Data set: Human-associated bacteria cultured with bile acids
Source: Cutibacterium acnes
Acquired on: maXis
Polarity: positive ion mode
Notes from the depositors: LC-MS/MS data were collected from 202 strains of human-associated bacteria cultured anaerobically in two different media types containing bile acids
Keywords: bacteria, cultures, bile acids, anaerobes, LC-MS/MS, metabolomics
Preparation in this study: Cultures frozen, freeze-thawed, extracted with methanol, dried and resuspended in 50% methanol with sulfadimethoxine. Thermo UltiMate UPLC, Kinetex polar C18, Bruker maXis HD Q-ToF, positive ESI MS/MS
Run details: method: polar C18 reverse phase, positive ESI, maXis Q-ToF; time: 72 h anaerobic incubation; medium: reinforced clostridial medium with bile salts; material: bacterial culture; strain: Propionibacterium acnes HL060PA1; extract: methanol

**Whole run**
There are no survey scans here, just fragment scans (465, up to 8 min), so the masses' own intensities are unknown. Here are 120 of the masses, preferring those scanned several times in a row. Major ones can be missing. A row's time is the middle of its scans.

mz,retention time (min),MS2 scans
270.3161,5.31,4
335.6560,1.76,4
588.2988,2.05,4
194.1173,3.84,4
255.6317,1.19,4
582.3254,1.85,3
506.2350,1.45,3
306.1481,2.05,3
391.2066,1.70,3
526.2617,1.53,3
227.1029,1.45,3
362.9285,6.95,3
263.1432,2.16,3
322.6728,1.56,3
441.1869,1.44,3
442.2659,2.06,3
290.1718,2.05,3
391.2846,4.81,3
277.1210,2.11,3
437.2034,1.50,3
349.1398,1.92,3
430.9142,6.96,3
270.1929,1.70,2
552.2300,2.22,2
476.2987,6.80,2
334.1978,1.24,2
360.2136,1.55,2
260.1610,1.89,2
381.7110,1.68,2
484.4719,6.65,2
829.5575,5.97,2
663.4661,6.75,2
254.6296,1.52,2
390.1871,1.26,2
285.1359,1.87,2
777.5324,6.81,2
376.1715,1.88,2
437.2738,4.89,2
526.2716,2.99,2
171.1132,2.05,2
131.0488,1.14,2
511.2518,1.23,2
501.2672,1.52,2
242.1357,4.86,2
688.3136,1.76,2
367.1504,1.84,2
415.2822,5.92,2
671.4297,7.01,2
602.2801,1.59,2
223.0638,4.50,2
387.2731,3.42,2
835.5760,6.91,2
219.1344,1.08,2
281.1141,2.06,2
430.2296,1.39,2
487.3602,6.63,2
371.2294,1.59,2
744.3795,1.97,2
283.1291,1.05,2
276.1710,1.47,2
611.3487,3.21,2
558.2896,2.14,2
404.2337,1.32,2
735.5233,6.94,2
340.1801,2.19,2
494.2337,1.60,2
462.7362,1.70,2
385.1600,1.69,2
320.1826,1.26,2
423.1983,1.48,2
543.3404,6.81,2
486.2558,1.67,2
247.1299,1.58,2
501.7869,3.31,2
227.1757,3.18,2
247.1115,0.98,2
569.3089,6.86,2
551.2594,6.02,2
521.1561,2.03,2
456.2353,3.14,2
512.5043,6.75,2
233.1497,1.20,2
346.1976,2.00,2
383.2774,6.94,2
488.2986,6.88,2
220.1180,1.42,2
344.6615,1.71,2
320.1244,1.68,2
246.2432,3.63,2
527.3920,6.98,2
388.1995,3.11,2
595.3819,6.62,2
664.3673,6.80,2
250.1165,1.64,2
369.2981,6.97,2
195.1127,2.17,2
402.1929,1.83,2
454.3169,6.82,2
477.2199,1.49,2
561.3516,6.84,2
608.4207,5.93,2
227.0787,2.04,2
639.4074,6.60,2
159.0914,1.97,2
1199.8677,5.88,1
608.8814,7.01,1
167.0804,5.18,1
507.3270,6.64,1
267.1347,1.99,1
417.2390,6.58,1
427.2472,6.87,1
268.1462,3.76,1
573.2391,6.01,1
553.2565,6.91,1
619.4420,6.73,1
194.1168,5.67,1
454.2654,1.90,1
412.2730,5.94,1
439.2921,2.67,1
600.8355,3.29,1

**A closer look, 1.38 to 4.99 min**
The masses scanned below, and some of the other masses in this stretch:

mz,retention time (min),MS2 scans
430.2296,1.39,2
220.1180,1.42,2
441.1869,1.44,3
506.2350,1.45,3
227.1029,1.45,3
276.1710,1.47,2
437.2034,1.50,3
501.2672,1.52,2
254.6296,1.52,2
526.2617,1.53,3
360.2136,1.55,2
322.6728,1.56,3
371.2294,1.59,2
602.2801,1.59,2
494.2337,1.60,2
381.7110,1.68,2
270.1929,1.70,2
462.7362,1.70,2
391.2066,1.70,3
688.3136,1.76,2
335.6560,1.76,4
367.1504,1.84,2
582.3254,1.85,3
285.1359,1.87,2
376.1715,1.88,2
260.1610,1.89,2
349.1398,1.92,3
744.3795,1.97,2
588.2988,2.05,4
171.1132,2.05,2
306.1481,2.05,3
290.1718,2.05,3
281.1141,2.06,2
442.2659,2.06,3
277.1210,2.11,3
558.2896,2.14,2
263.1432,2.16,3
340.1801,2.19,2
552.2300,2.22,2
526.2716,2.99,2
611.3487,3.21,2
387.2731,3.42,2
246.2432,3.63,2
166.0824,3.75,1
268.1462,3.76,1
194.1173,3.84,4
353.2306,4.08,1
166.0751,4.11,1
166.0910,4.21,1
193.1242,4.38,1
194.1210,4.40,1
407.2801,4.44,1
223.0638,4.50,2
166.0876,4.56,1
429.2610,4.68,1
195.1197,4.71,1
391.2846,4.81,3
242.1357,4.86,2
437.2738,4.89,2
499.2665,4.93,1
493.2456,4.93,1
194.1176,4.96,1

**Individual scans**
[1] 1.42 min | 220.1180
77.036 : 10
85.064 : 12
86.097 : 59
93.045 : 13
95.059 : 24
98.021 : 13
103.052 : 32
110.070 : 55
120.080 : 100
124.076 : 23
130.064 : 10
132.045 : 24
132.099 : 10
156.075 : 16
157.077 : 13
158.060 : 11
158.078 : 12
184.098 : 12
Ion formula C9H18NO5+; adduct and structure open.
Peak assignments: 184.098 C9H14NO3+; 132.045 C8H6NO+; 124.076 C7H10NO+; 120.080 C8H10N+; 86.097 C5H12N+; 85.064 C5H9O+

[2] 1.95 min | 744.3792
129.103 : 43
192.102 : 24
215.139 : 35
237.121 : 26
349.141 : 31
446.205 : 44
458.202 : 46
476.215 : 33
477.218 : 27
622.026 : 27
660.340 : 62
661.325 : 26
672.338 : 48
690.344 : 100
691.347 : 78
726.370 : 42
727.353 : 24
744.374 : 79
Level 4: C41H50FN5O7 | [M+H]+.
Peak assignments: 744.374 precursor; 727.353 C41H48FN4O7+; 726.370 C41H49FN5O6+; 690.344 C41H45FN5O4+; 458.202 C22H28N5O6+; 215.139 C10H19N2O3+; 129.103 C6H13N2O+

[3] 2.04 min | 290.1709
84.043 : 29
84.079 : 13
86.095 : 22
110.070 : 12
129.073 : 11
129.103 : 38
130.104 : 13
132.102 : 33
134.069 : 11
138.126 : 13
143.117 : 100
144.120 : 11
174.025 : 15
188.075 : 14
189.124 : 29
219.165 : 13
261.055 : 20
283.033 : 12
Ion formula C12H24N3O5+; adduct and structure open.
Peak assignments: 189.124 C8H17N2O3+; 143.117 C7H15N2O+; 132.102 C6H14NO2+; 129.103 C6H13N2O+; 110.070 C5H8N3+

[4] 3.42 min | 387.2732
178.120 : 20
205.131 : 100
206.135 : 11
Ion formula C20H36N4NaO2+; adduct and structure open.
Peak assignments: 205.131 C10H18N2NaO+; 178.120 C9H17NNaO+

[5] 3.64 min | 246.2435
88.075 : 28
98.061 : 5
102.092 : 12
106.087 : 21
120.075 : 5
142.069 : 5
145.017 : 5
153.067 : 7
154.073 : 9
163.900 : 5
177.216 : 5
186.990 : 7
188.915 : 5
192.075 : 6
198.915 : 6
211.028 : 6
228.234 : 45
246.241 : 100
Tentative composition C14H32NO2+.

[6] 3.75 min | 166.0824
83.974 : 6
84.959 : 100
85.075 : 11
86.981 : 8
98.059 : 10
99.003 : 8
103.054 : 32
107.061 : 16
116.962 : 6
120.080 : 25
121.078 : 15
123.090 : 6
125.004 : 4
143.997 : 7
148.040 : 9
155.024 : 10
Unknown.

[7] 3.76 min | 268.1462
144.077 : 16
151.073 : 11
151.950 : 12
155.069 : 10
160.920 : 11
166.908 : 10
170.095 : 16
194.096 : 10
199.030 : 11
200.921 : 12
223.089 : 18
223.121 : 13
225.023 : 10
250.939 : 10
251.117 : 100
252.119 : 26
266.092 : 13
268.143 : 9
Tentative composition C16H18N3O+. A better scan would help confirm this. Some main peaks are unassigned, so the spectrum may be mixed.

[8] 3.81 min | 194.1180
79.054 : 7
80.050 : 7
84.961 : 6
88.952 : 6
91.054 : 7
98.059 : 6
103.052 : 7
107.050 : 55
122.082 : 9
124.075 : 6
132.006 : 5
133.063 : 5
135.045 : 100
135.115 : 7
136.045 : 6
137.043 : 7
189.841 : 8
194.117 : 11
Ion formula C11H16NO2+; adduct and structure open. A better scan would help confirm this.
Peak assignments: 194.117 precursor; 135.045 C8H7O2+; 107.050 C7H7O+; 98.059 C5H8NO+; 91.054 C7H7+; 80.050 C5H6N+; 79.054 C6H7+
Structure candidates, most likely first: (4-carboxyphenyl)methyl-trimethylazanium, C[N+](C)(C)Cc1ccc(C(=O)O)cc1 as [M]+: 13%; 2-phenyl-2-(trimethylazaniumyl)acetate, C[N+](C)(C)C(C(=O)[O-])c1ccccc1 as [M+H]+: 3%; C[N+](C)(C)CC(=O)c1ccc(O)cc1 as [M]+ (in silico): 3%; something else: 81%

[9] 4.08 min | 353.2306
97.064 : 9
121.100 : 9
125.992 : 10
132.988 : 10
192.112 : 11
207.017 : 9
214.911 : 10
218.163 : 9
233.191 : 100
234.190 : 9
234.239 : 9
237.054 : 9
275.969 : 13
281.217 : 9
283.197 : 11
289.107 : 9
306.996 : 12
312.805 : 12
Tentative composition C20H33O5+. A better scan would help confirm this.
Peak assignments: 233.191 C16H25O+; 121.100 C9H13+; 97.064 C6H9O+

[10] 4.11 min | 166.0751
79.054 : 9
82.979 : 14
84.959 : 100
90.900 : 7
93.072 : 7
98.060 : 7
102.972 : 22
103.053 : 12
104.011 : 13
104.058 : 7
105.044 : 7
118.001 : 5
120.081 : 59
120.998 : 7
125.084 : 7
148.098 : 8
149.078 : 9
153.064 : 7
By mass alone: 120.081 C8H10N+, 98.060 C5H8NO+. Possible markers: 120.081 (phenylalanine immonium).

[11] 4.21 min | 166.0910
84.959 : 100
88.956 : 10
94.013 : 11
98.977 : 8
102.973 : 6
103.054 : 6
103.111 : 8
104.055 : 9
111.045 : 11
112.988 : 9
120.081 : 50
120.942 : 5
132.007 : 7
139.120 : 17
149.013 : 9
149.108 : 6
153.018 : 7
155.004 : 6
Unknown.

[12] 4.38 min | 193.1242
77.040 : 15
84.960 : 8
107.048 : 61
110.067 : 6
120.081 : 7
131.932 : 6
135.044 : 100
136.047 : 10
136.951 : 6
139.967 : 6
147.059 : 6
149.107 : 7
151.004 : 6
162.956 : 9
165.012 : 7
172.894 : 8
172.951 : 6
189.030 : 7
Not annotated.

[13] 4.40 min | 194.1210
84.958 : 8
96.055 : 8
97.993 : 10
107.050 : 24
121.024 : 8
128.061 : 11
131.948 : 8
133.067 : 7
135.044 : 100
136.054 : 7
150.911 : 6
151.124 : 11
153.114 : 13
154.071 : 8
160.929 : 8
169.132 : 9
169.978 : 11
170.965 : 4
Not annotated.

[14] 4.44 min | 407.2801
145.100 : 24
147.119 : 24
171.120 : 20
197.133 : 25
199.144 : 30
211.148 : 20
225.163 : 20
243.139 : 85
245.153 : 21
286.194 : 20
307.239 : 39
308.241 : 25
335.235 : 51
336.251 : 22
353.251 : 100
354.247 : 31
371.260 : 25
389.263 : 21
Likely formula C24H38O5 ([M+H]+, ion C24H39O5+). Some main peaks are unassigned, so the spectrum may be mixed.

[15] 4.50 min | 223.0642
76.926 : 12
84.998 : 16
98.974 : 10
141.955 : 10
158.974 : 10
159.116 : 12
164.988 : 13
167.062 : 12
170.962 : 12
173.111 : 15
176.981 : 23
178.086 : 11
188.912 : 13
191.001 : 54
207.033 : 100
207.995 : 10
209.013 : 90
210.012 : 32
Tentative composition C9H19S3+. A better scan would help confirm this. Some main peaks are unassigned, so the spectrum may be mixed.

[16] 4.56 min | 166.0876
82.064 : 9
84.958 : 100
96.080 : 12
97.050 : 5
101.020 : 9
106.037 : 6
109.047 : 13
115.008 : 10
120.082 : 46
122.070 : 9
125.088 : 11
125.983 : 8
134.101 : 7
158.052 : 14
Precursor loses CH2O2 to 120.082.

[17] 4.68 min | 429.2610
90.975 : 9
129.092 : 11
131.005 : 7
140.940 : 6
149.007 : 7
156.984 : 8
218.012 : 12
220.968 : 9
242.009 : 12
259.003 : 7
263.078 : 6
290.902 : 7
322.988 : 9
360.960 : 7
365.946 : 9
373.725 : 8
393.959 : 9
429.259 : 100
Tentative composition C24H38NaO5+. Another ion of the same compound would help confirm this.

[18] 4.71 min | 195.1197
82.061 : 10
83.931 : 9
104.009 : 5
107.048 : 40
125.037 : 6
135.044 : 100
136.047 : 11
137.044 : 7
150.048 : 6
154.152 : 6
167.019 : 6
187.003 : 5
Tentative composition C11H16NO2+. The selected precursor is its M+1 isotope peak.

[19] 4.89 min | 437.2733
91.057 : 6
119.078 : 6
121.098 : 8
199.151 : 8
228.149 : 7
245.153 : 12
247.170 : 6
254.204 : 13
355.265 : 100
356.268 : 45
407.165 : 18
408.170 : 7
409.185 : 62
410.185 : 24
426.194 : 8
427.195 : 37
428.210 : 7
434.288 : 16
Tentative composition C25H41O4S+. A better scan would help confirm this.

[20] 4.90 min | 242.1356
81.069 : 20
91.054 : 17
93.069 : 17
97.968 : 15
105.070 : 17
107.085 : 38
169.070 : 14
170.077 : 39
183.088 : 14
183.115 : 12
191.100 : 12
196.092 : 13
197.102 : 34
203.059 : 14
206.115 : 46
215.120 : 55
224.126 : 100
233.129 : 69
Precursor loses H2O to 224.126, 2 H2O to 206.115.

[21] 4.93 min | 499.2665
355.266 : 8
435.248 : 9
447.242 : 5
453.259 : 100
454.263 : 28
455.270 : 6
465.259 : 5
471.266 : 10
Tentative composition C27H40NaO7+. A better scan would help confirm this.
Peak assignments: 453.259 C26H38NaO5+; 435.248 C26H36NaO4+

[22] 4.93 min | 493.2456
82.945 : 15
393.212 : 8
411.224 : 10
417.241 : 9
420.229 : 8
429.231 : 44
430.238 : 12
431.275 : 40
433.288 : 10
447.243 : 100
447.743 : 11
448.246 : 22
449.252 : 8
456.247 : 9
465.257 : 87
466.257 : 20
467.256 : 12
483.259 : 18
Tentative composition C27H33N4O5+. A better scan would help confirm this.

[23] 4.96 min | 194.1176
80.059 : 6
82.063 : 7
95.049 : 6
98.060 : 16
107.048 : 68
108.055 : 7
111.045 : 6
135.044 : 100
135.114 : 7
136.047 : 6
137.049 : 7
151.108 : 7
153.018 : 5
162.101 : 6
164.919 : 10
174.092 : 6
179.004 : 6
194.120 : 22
Ion formula C11H16NO2+; adduct and structure open. A better scan would help confirm this.
Peak assignments: 135.044 C8H7O2+; 107.048 C7H7O+; 98.060 C5H8NO+; 95.049 C6H7O+

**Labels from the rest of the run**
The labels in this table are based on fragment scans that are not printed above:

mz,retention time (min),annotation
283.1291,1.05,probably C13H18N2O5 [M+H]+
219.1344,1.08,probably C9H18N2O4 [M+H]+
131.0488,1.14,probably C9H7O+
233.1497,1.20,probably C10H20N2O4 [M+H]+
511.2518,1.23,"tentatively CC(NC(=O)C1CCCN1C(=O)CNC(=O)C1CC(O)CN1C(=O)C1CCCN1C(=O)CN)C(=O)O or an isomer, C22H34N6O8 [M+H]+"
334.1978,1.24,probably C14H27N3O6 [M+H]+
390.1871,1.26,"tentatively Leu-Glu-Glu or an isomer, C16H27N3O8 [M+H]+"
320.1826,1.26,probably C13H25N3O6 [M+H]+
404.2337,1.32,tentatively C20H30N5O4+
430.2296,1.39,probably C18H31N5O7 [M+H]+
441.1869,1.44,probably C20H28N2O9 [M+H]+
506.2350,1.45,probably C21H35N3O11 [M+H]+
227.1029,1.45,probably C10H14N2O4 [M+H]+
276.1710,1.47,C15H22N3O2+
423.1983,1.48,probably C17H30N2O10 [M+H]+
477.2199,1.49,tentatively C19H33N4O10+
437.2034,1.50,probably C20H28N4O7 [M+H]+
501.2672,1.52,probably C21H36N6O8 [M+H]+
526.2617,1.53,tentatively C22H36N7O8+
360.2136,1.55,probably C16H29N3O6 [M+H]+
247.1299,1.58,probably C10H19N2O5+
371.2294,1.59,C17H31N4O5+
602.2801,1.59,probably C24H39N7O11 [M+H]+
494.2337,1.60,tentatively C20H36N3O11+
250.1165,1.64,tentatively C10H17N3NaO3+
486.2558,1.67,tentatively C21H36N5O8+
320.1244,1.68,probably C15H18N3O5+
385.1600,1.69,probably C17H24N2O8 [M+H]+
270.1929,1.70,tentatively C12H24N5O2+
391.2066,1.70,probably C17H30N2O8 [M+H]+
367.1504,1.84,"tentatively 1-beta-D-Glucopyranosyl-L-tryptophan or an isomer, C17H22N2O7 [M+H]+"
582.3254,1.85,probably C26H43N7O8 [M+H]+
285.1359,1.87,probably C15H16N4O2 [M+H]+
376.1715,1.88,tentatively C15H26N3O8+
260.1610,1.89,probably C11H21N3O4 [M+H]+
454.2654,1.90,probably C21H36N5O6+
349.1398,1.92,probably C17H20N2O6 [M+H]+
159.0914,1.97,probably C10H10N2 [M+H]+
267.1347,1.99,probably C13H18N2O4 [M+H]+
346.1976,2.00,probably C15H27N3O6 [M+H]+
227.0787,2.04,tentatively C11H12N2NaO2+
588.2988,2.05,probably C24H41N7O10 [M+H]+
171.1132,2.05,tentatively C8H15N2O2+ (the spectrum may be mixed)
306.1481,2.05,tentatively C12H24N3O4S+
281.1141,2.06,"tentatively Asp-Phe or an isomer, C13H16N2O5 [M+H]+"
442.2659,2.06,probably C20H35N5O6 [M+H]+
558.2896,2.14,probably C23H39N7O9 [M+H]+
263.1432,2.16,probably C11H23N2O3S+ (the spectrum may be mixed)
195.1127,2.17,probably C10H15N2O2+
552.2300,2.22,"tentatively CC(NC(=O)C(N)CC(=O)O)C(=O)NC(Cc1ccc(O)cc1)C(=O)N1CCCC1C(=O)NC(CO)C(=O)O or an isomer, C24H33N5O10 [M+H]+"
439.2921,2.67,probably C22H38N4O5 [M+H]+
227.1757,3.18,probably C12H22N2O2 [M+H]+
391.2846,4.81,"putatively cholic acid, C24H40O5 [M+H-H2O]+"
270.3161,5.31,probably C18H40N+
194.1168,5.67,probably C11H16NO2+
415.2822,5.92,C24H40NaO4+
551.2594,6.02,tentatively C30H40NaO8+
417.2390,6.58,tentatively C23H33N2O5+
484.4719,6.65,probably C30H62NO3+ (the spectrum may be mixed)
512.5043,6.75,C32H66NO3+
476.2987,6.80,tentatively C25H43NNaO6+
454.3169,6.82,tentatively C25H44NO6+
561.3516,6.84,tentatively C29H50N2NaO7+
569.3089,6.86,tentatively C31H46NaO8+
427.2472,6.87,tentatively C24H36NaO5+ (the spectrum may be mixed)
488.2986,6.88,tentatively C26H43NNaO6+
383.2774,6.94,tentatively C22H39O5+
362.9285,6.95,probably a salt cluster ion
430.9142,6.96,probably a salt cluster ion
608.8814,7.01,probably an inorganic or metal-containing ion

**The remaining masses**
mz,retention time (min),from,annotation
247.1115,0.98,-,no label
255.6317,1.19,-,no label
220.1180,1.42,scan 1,C9H18NO5+
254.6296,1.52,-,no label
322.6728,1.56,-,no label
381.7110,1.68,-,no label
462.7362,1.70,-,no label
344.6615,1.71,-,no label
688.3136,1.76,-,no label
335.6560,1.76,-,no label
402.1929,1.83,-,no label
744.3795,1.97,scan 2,probably C41H50FN5O7 [M+H]+
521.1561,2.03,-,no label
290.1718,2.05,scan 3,C12H24N3O5+
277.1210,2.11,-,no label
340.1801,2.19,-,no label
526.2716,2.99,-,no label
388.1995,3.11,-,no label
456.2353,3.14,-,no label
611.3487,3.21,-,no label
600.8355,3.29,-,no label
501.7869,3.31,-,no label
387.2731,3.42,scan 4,C20H36N4NaO2+
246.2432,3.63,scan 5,tentatively C14H32NO2+
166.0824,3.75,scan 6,no label
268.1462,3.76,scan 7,tentatively C16H18N3O+ (the spectrum may be mixed)
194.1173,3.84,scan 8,probably C11H16NO2+
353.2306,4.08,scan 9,tentatively C20H33O5+
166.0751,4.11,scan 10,no label
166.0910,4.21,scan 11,no label
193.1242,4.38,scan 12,no label
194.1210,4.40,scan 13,no label
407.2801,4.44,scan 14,probably C24H38O5 [M+H]+ (the spectrum may be mixed)
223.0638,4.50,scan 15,tentatively C9H19S3+ (the spectrum may be mixed)
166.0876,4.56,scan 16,no label
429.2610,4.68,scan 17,tentatively C24H38NaO5+
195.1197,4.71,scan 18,perhaps an isotope peak of C11H16NO2+
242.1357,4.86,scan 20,no label
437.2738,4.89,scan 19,tentatively C25H41O4S+
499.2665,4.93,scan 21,tentatively C27H40NaO7+
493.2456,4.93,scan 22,tentatively C27H33N4O5+
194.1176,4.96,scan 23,probably C11H16NO2+
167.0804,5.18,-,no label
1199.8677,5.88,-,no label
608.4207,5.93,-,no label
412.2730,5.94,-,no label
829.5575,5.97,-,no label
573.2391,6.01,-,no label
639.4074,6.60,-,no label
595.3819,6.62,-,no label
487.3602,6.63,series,"probably a PEG-type polymer or detergent, in a series 44.026 Da apart in neutral mass"
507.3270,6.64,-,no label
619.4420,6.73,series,"probably a PEG-type polymer or detergent, in a series 44.026 Da apart in neutral mass"
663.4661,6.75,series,"probably a PEG-type polymer or detergent, in a series 44.026 Da apart in neutral mass"
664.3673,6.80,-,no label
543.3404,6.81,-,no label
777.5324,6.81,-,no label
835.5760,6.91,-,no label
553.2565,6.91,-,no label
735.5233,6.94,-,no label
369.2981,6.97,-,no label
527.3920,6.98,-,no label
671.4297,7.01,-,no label